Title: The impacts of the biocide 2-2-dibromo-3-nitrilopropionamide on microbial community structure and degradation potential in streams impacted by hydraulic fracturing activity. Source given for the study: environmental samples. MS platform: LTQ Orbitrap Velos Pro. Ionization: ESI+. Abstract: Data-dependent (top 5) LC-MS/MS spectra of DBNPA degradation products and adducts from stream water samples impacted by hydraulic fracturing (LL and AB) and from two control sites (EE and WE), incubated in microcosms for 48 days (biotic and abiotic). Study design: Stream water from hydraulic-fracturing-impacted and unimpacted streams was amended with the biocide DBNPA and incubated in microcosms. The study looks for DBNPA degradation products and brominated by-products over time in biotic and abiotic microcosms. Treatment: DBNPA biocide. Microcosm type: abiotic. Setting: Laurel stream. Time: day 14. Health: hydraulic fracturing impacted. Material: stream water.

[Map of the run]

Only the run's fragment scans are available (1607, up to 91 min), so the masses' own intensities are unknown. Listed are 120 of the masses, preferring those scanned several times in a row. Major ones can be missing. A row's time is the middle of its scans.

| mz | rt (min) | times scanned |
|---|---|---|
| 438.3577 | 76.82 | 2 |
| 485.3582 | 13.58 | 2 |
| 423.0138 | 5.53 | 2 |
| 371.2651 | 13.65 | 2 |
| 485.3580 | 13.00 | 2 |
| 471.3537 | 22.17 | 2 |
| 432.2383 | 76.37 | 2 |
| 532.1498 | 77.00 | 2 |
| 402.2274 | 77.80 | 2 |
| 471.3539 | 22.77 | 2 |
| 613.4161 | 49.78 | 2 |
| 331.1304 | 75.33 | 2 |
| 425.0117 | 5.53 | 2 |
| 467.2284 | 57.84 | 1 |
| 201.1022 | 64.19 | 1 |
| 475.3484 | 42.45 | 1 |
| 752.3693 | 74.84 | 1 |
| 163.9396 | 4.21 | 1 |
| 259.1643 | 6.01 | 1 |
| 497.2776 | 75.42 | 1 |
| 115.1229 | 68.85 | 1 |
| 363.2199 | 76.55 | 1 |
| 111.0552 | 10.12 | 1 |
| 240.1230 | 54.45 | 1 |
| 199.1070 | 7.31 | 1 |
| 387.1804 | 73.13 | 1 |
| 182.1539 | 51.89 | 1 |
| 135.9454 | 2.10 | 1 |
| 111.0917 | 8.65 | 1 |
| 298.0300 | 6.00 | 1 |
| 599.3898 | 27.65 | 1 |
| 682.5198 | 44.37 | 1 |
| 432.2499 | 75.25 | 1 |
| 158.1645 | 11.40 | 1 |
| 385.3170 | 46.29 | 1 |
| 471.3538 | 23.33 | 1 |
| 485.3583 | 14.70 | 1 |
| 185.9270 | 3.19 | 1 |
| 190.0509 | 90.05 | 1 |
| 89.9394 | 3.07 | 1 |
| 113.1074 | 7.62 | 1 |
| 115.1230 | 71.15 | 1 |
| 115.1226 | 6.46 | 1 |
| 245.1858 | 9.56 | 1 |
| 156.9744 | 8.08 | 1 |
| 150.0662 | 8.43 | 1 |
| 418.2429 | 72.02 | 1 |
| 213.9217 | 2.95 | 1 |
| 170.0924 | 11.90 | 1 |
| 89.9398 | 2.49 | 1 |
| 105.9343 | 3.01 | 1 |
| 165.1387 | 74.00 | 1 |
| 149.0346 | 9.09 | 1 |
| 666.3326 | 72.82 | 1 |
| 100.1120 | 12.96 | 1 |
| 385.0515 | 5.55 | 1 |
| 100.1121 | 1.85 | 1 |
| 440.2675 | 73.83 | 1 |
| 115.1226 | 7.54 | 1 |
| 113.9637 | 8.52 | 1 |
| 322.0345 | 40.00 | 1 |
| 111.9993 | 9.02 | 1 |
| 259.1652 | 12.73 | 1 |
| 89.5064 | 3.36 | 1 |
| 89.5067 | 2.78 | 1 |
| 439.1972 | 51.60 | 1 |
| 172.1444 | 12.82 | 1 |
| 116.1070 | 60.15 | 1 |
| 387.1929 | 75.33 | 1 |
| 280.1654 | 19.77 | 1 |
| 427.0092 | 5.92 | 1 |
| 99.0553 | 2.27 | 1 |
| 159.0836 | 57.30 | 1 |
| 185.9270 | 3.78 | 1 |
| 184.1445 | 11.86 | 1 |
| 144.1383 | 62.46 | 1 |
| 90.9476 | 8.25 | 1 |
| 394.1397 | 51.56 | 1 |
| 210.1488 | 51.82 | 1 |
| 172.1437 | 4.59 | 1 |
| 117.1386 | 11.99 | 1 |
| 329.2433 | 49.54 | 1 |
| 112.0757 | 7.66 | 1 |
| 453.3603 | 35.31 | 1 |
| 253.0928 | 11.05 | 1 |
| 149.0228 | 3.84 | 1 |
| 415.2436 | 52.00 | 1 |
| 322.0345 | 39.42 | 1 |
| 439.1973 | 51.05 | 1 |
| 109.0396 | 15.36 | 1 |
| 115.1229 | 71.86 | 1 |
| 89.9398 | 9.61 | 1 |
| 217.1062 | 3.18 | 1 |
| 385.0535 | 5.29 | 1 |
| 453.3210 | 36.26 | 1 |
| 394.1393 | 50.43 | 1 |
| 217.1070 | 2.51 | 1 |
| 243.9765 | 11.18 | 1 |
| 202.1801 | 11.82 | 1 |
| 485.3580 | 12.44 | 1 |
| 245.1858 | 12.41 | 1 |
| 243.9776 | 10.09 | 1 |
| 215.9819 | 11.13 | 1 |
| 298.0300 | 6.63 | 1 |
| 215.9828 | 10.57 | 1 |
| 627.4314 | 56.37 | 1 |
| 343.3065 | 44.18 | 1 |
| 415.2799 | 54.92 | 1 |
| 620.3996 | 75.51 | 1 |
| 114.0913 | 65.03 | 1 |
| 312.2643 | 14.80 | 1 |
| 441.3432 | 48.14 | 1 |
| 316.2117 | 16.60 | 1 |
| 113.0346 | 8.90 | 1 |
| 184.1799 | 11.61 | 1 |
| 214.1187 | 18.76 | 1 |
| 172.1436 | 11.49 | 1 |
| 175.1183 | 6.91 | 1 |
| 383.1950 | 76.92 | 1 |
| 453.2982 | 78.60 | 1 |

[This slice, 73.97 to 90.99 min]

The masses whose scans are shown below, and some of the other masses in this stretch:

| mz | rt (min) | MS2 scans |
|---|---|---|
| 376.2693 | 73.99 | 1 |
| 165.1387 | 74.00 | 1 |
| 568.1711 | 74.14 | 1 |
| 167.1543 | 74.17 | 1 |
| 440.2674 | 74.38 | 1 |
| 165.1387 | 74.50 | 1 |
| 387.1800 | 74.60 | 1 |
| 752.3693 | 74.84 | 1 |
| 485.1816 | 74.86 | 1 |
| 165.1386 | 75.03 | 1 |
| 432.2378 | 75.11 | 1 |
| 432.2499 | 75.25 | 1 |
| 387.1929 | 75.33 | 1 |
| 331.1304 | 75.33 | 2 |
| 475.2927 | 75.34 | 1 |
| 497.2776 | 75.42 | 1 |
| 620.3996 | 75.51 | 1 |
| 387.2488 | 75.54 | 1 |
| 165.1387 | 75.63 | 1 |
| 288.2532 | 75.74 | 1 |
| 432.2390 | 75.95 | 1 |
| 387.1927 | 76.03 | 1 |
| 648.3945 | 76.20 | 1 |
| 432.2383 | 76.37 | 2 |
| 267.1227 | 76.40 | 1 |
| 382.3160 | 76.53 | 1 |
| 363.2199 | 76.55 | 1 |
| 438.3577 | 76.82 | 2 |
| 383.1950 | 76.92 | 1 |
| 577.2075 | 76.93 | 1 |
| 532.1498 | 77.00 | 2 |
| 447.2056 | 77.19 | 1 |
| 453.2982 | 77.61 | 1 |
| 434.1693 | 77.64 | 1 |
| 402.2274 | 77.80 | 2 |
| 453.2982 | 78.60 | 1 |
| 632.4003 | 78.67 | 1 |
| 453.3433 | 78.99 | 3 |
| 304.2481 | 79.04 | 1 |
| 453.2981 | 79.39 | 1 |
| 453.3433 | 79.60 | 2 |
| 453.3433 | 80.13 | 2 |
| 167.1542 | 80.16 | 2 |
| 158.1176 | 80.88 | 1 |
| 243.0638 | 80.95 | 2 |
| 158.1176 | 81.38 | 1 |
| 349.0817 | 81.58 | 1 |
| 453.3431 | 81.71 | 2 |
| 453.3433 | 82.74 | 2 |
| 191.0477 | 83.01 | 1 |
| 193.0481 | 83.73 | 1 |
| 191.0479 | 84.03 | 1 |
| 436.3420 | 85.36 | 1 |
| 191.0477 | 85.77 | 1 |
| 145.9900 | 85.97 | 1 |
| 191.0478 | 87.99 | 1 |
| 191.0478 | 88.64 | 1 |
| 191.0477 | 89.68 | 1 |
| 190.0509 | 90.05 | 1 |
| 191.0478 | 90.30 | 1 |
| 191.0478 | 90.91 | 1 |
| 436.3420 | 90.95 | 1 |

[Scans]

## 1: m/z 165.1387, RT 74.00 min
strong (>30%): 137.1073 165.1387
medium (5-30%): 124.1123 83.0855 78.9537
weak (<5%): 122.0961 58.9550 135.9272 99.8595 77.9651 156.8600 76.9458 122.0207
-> Tentative composition C10H17N2+. Confidence 0.54.
Possible structures for C10H16N2 [M+H]+ (probability):
  decanedinitrile, N#CCCCCCCCCC#N (9%)
  C1=C(C2=NCCCC2)CCCN1 (8%)
  none of these (83%)
Annotated peaks:
  165.1387 precursor
  137.1073 C8H13N2+ (loss of C2H4)
  124.1123 C8H14N+ (loss of C2H3N)
  122.0961 C8H12N+ (loss of C2H5N)
  83.0855 C6H11+ (loss of C4H6N2)

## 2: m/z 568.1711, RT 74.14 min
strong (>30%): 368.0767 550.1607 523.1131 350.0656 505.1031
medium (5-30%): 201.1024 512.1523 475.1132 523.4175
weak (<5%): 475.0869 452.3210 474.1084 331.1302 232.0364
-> Neutral losses: H2O to 550.1607, C2H7N to 523.1131. Ranked ion formulas (unconfirmed): C31H26N3O8+ 0.37. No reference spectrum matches.

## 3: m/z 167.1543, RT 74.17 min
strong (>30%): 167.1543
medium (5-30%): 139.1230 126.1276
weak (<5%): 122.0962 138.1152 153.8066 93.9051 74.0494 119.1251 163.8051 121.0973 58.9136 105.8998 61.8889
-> Ion formula C10H19N2+; adduct and structure open. A better scan would help confirm this. Confidence 0.93.
Annotated peaks:
  167.1543 precursor
  139.1230 C8H15N2+ (loss of C2H4)
  126.1276 C8H16N+ (loss of C2H3N)
  122.0962 C8H12N+ (loss of C2H7N)

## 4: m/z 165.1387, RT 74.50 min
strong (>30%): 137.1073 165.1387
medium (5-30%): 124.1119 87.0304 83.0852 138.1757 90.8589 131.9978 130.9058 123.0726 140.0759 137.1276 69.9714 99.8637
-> Tentative composition C10H17N2+. The call may need more than this one scan. Confidence 0.62.
Annotated peaks:
  165.1387 precursor
  137.1073 C8H13N2+ (loss of C2H4)
  124.1119 C8H14N+ (loss of C2H3N)
  83.0852 C6H11+ (loss of C4H6N2)

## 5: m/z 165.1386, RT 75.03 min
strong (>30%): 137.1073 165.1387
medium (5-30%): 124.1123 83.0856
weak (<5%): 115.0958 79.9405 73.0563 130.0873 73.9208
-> C10H17N2+; most likely C10H16N2 as [M+H]+. No structure assigned. Confidence 0.88.
Annotated peaks:
  165.1387 precursor
  137.1073 C8H13N2+ (loss of C2H4)
  124.1123 C8H14N+ (loss of C2H3N)
  83.0856 C6H11+ (loss of C4H6N2)

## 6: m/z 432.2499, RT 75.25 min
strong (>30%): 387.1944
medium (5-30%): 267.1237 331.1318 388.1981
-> Neutral losses: C2H7N to 387.1944. No confident formula. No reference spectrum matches.

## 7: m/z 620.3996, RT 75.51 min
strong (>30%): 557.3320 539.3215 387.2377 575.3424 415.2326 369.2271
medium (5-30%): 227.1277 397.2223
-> Neutral losses: C2H7N to 575.3424. Ranked ion formulas (unconfirmed): C31H58NO11+ 0.22. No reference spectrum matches.

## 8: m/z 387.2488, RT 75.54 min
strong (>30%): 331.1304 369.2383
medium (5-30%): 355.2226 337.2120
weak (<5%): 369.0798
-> C19H35N2O6+; most likely C19H34N2O6 as [M+H]+. No structure assigned. Confidence 0.99.
Possible structures for C19H34N2O6 [M+H]+ (probability):
  COC(=O)CCCCC(=O)NCCCCCCNC(=O)CCCCC(=O)O (in silico) (12%)
  none of these (88%)
Annotated peaks:
  369.2383 C19H33N2O5+ (loss of H2O)
  355.2226 C18H31N2O5+ (loss of CH4O)
  337.2120 C18H29N2O4+

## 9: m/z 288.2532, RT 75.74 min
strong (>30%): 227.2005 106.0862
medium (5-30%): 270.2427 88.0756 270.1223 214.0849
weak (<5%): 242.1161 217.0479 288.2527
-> Likely Lauryl diethanolamide, CCCCCCCCCCCC(=O)N(CCO)CCO or a close isomer (C16H33NO3, [M+H]+). Confidence 0.82. Class: Fatty Acyls.
Possible structures for C16H33NO3 [M+H]+ (probability):
  Lauryl diethanolamide, CCCCCCCCCCCC(=O)N(CCO)CCO (43%)
  none of these (57%)
Annotated peaks:
  288.2527 precursor
  270.2427 C16H32NO2+ (loss of H2O)
  227.2005 C14H27O2+ (loss of C2H7NO)
  106.0862 C4H12NO2+ (loss of C12H22O)
  88.0756 C4H10NO+

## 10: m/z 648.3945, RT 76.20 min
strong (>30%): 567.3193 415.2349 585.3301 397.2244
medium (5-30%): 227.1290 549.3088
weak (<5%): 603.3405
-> Ranked ion formulas (unconfirmed): C32H58NO12+ 0.22. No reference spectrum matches.

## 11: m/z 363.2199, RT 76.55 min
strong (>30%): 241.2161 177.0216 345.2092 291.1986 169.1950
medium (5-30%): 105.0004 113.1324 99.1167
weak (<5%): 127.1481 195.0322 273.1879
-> C18H35O5S+; most likely C18H34O5S as [M+H]+. No structure assigned. Confidence 0.86. Class: Carboxylic acids and derivatives.
Annotated peaks:
  345.2092 C18H33O4S+ (loss of H2O)
  291.1986 C15H31O3S+ (loss of C3H4O2)
  241.2161 C15H29O2+ (loss of C3H6O3S)
  195.0322 C6H11O5S+ (loss of C12H24)
  177.0216 C6H9O4S+ (loss of C12H26O)
  169.1950 C12H25+ (loss of C6H10O5S)
  127.1481 C9H19+
  113.1324 C8H17+
  105.0004 C3H5O2S+
  99.1167 C7H15+

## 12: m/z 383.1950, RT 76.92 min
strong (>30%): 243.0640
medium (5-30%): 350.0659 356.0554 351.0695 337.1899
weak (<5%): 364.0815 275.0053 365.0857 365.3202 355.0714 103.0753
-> Ranked ion formulas (unconfirmed): C22H27N2O4+ 0.70. If right, neutral C22H26N2O4, [M+H]+. If C22H27N2O4+: assigned ions: 337.1899 C21H25N2O2+, 243.0640 C14H11O4+. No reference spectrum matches.

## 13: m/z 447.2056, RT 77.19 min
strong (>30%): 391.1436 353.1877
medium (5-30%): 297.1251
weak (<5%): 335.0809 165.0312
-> Neutral losses: C4H8 to 391.1436. Ranked ion formulas (unconfirmed): C22H31N4O4S+ 0.11. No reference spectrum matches.

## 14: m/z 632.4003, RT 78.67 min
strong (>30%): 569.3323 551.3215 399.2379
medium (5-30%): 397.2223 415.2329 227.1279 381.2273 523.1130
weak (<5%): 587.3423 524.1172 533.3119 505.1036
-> Ranked ion formulas (unconfirmed): C32H58NO11+ 0.24. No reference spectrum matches.

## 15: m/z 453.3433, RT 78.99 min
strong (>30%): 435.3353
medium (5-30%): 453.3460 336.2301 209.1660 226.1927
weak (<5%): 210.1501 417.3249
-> [M+H]+ of C24H44N4O4; best candidate, uncertain: O=C1CCCCC(=O)NCCCCCCNC(=O)CCCCC(=O)NCCCCCCN1. Confidence 0.64. Class: Lactams.
Possible structures for C24H44N4O4 [M+H]+ (probability):
  O=C1CCCCC(=O)NCCCCCCNC(=O)CCCCC(=O)NCCCCCCN1 (64%)
  O=C1CCCCCNC(=O)CCCCCNC(=O)CCCCCNC(=O)CCCCCN1 (8%)
  none of these (28%)
Annotated peaks:
  453.3460 precursor
  435.3353 C24H43N4O3+ (loss of H2O)
  209.1660 C12H21N2O+

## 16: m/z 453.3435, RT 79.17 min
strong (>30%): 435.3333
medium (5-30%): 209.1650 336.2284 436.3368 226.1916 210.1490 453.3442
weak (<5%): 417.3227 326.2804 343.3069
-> [M+H]+ of C24H44N4O4; best candidate, uncertain: O=C1CCCCC(=O)NCCCCCCNC(=O)CCCCC(=O)NCCCCCCN1. Confidence 0.65. Class: Lactams.
Possible structures for C24H44N4O4 [M+H]+ (probability):
  O=C1CCCCC(=O)NCCCCCCNC(=O)CCCCC(=O)NCCCCCCN1 (65%)
  O=C1CCCCCNC(=O)CCCCCNC(=O)CCCCCNC(=O)CCCCCN1 (8%)
  none of these (27%)
Annotated peaks:
  453.3442 precursor
  435.3333 C24H43N4O3+ (loss of H2O)
  417.3227 C24H41N4O2+ (loss of 2 H2O)
  336.2284 C18H30N3O3+ (loss of C6H15NO)
  226.1916 C12H24N3O+
  210.1490 C12H20NO2+
  209.1650 C12H21N2O+

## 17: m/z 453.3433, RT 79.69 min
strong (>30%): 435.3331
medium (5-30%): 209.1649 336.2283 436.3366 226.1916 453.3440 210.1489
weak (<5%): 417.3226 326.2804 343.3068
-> [M+H]+ of C24H44N4O4; best candidate, uncertain: O=C1CCCCC(=O)NCCCCCCNC(=O)CCCCC(=O)NCCCCCCN1. Confidence 0.65. Class: Lactams.
Possible structures for C24H44N4O4 [M+H]+ (probability):
  O=C1CCCCC(=O)NCCCCCCNC(=O)CCCCC(=O)NCCCCCCN1 (65%)
  O=C1CCCCCNC(=O)CCCCCNC(=O)CCCCCNC(=O)CCCCCN1 (8%)
  none of these (27%)
Annotated peaks:
  453.3440 precursor
  435.3331 C24H43N4O3+ (loss of H2O)
  417.3226 C24H41N4O2+ (loss of 2 H2O)
  336.2283 C18H30N3O3+ (loss of C6H15NO)
  226.1916 C12H24N3O+
  210.1489 C12H20NO2+
  209.1649 C12H21N2O+

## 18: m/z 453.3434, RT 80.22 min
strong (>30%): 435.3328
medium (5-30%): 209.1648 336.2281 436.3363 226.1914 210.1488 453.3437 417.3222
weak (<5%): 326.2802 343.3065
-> [M+H]+ of C24H44N4O4; best candidate, uncertain: O=C1CCCCC(=O)NCCCCCCNC(=O)CCCCC(=O)NCCCCCCN1. Confidence 0.65. Class: Lactams.
Possible structures for C24H44N4O4 [M+H]+ (probability):
  O=C1CCCCC(=O)NCCCCCCNC(=O)CCCCC(=O)NCCCCCCN1 (65%)
  O=C1CCCCCNC(=O)CCCCCNC(=O)CCCCCNC(=O)CCCCCN1 (8%)
  none of these (27%)
Annotated peaks:
  453.3437 precursor
  435.3328 C24H43N4O3+ (loss of H2O)
  417.3222 C24H41N4O2+ (loss of 2 H2O)
  336.2281 C18H30N3O3+ (loss of C6H15NO)
  226.1914 C12H24N3O+
  210.1488 C12H20NO2+
  209.1648 C12H21N2O+

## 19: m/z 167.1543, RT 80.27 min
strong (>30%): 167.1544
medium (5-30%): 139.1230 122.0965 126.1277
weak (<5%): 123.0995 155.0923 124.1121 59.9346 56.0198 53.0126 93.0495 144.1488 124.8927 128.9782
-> Tentative composition C10H19N2+. The call may need more than this one scan. Confidence 0.84.
Annotated peaks:
  167.1544 precursor
  139.1230 C8H15N2+ (loss of C2H4)
  126.1277 C8H16N+ (loss of C2H3N)
  124.1121 C8H14N+ (loss of C2H5N)
  122.0965 C8H12N+ (loss of C2H7N)
  53.0126 C2HN2+ (loss of C8H18)

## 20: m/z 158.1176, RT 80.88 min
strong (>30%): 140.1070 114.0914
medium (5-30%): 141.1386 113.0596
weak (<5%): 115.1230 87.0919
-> C8H16NO2+; most likely C8H15NO2 as [M+H]+. No structure assigned. Confidence 0.88.
Annotated peaks:
  140.1070 C8H14NO+ (loss of H2O)
  114.0914 C6H12NO+ (loss of C2H4O)
  113.0596 C6H9O2+ (loss of C2H7N)

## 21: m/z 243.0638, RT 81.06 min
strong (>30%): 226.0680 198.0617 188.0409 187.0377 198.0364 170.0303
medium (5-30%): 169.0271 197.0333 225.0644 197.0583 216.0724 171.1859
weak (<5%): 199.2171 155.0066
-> Neutral losses: CH2O2 to 197.0583. No confident formula. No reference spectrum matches.

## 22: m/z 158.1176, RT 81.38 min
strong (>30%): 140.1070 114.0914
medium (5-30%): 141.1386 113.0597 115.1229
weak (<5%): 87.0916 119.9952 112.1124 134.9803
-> C8H16NO2+; most likely C8H15NO2 as [M+H]+. No structure assigned. Confidence 0.88.
Annotated peaks:
  140.1070 C8H14NO+ (loss of H2O)
  114.0914 C6H12NO+ (loss of C2H4O)
  113.0597 C6H9O2+ (loss of C2H7N)

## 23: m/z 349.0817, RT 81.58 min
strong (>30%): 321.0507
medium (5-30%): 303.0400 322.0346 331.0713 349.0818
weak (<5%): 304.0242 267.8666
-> Neutral losses: H2O to 331.0713, C2H4 to 321.0507, C2H6O to 303.0400. Ranked ion formulas (unconfirmed): C19H13N2O5+ 0.70. If right, neutral C19H12N2O5, [M+H]+. If C19H13N2O5+: assigned product ions: 331.0713 C19H11N2O4+, 321.0507 C17H9N2O5+. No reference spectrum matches.

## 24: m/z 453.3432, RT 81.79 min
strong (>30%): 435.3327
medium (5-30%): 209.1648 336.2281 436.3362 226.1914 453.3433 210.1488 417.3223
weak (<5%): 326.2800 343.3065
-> [M+H]+ of C24H44N4O4; best candidate, uncertain: O=C1CCCCC(=O)NCCCCCCNC(=O)CCCCC(=O)NCCCCCCN1. Confidence 0.65. Class: Lactams.
Possible structures for C24H44N4O4 [M+H]+ (probability):
  O=C1CCCCC(=O)NCCCCCCNC(=O)CCCCC(=O)NCCCCCCN1 (65%)
  O=C1CCCCCNC(=O)CCCCCNC(=O)CCCCCNC(=O)CCCCCN1 (8%)
  none of these (27%)
Annotated peaks:
  453.3433 precursor
  435.3327 C24H43N4O3+ (loss of H2O)
  417.3223 C24H41N4O2+ (loss of 2 H2O)
  336.2281 C18H30N3O3+ (loss of C6H15NO)
  226.1914 C12H24N3O+
  210.1488 C12H20NO2+
  209.1648 C12H21N2O+

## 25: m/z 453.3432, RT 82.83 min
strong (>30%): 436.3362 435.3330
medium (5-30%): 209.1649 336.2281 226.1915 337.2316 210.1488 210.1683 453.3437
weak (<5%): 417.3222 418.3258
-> Ion formula C24H45N4O4+; adduct and structure open. Confidence 1.00. Class: Lactams.
Annotated peaks:
  453.3437 precursor
  435.3330 C24H43N4O3+ (loss of H2O)
  417.3222 C24H41N4O2+ (loss of 2 H2O)
  336.2281 C18H30N3O3+ (loss of C6H15NO)
  226.1915 C12H24N3O+
  210.1488 C12H20NO2+
  209.1649 C12H21N2O+

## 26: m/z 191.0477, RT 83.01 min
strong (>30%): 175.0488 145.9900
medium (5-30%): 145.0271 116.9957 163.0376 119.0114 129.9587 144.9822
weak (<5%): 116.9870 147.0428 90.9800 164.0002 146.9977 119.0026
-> Reads as metal adduct ion. Confidence 0.59.

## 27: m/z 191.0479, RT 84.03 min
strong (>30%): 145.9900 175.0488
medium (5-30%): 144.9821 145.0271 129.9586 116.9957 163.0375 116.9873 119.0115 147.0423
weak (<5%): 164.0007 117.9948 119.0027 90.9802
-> Reads as metal adduct ion. Confidence 0.59.

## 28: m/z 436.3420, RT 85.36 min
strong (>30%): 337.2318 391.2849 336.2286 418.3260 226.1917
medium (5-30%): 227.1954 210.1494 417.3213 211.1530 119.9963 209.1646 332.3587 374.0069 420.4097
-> Tentative composition C26H46NO4+. A better scan would help confirm this. Confidence 0.67.
Possible structures for C26H42O4 [M+NH4]+ (probability):
  Maxacalcitol, C=C1C(=CC=C2CCCC3(C)C2CCC3C(C)OCCC(C)(C)O)CC(O)CC1O (24%)
  none of these (76%)
Annotated peaks:
  391.2849 C24H39O4+ (loss of C2H7N)
  336.2286 C20H32O4+•
  210.1494 C12H20NO2+

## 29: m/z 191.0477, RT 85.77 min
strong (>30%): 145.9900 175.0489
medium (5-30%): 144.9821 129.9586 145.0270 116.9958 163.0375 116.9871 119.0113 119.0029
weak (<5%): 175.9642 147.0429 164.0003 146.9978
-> Reads as metal adduct ion. Confidence 0.59.

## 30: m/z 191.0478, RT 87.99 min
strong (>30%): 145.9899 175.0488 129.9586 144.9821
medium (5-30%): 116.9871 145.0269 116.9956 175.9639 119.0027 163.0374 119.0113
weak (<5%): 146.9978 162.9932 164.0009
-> Reads as metal adduct ion. Confidence 0.59.

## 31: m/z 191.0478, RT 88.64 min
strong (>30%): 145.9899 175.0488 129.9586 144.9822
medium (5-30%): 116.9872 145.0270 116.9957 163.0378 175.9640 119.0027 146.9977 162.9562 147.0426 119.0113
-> Reads as metal adduct ion. Confidence 0.59.

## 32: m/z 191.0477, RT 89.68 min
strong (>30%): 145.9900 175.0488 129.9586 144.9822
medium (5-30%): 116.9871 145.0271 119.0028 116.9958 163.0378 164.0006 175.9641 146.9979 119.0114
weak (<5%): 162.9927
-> Reads as metal adduct ion. Confidence 0.59.

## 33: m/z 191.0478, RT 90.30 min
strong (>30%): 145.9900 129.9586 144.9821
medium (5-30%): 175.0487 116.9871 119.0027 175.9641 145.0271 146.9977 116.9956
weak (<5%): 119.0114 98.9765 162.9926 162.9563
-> Reads as metal adduct ion. Confidence 0.59.

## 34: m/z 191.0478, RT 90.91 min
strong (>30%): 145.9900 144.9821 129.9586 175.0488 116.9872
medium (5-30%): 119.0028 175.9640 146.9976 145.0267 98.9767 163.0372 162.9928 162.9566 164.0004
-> Reads as metal adduct ion. Confidence 0.59.

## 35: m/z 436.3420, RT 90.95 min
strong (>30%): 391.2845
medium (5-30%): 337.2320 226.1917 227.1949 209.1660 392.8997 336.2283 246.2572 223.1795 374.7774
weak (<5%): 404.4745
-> Neutral losses: C2H7N to 391.2845. Ranked ion formulas (unconfirmed): C26H46NO4+ 0.41. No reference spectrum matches.

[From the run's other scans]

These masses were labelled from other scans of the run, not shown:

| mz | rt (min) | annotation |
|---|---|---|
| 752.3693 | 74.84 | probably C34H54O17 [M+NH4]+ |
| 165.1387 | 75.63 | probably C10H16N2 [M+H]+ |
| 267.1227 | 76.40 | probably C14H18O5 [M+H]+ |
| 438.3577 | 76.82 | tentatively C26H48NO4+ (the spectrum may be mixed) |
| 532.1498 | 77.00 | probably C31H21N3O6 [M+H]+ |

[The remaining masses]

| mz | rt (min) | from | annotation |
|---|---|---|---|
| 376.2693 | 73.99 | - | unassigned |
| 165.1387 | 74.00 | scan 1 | tentatively C10H17N2+ |
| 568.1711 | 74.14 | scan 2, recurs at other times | unassigned (perhaps background, or a peak's tail) |
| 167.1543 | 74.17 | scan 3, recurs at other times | probably C10H19N2+ (perhaps background, or a peak's tail) |
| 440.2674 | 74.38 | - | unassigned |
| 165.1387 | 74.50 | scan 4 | tentatively C10H17N2+ |
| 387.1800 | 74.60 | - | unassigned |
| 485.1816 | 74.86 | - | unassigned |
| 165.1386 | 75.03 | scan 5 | probably C10H16N2 [M+H]+ |
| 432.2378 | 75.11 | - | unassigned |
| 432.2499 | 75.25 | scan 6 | unassigned |
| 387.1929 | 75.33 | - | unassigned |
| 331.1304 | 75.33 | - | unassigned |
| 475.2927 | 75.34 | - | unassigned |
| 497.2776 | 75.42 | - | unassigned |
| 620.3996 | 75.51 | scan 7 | unassigned |
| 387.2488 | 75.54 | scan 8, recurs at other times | probably C19H34N2O6 [M+H]+ (perhaps background, or a peak's tail) |
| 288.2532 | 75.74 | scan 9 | likely Lauryl diethanolamide or an isomer, C16H33NO3 [M+H]+, usually a lab contaminant |
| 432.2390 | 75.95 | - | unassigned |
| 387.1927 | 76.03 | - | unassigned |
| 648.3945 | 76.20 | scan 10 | unassigned |
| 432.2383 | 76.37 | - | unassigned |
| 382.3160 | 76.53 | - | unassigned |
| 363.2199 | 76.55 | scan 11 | probably C18H34O5S [M+H]+ |
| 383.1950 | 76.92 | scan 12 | unassigned |
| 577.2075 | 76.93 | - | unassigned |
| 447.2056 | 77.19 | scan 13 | unassigned |
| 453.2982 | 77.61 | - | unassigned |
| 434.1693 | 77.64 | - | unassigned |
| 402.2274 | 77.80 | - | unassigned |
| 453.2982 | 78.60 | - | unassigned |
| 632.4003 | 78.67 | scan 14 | unassigned |
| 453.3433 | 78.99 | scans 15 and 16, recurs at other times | tentatively O=C1CCCCC(=O)NCCCCCCNC(=O)CCCCC(=O)NCCCCCCN1, C24H44N4O4 [M+H]+, usually a lab contaminant (perhaps background, or a peak's tail) |
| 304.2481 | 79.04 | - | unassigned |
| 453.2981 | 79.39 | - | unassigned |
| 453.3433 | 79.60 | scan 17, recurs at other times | tentatively O=C1CCCCC(=O)NCCCCCCNC(=O)CCCCC(=O)NCCCCCCN1, C24H44N4O4 [M+H]+, usually a lab contaminant (perhaps background, or a peak's tail) |
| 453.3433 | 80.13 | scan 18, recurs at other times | tentatively O=C1CCCCC(=O)NCCCCCCNC(=O)CCCCC(=O)NCCCCCCN1, C24H44N4O4 [M+H]+, usually a lab contaminant (perhaps background, or a peak's tail) |
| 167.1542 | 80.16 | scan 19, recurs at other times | tentatively C10H19N2+ (perhaps background, or a peak's tail) |
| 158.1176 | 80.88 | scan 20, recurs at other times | probably C8H15NO2 [M+H]+ (perhaps background, or a peak's tail) |
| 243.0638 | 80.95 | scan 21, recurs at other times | unassigned (perhaps background, or a peak's tail) |
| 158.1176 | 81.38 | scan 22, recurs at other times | probably C8H15NO2 [M+H]+ (perhaps background, or a peak's tail) |
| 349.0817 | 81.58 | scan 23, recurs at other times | unassigned (perhaps background, or a peak's tail) |
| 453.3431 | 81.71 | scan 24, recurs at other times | tentatively O=C1CCCCC(=O)NCCCCCCNC(=O)CCCCC(=O)NCCCCCCN1, C24H44N4O4 [M+H]+, usually a lab contaminant (perhaps background, or a peak's tail) |
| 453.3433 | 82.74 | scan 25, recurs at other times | C24H45N4O4+ (perhaps background, or a peak's tail) |
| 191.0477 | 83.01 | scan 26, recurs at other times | probably a metal adduct ion (perhaps background, or a peak's tail) |
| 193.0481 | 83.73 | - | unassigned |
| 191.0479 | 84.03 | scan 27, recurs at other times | probably a metal adduct ion (perhaps background, or a peak's tail) |
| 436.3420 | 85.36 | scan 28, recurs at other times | tentatively C26H46NO4+ (perhaps background, or a peak's tail) |
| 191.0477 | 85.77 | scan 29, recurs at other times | probably a metal adduct ion (perhaps background, or a peak's tail) |
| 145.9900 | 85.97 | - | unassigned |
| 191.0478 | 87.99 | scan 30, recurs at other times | probably a metal adduct ion (perhaps background, or a peak's tail) |
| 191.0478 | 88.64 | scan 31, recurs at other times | probably a metal adduct ion (perhaps background, or a peak's tail) |
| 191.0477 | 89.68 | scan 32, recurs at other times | probably a metal adduct ion (perhaps background, or a peak's tail) |
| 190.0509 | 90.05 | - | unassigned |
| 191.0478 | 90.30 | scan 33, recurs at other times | probably a metal adduct ion (perhaps background, or a peak's tail) |
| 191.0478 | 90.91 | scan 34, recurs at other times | probably a metal adduct ion (perhaps background, or a peak's tail) |
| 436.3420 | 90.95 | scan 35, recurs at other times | unassigned (perhaps background, or a peak's tail) |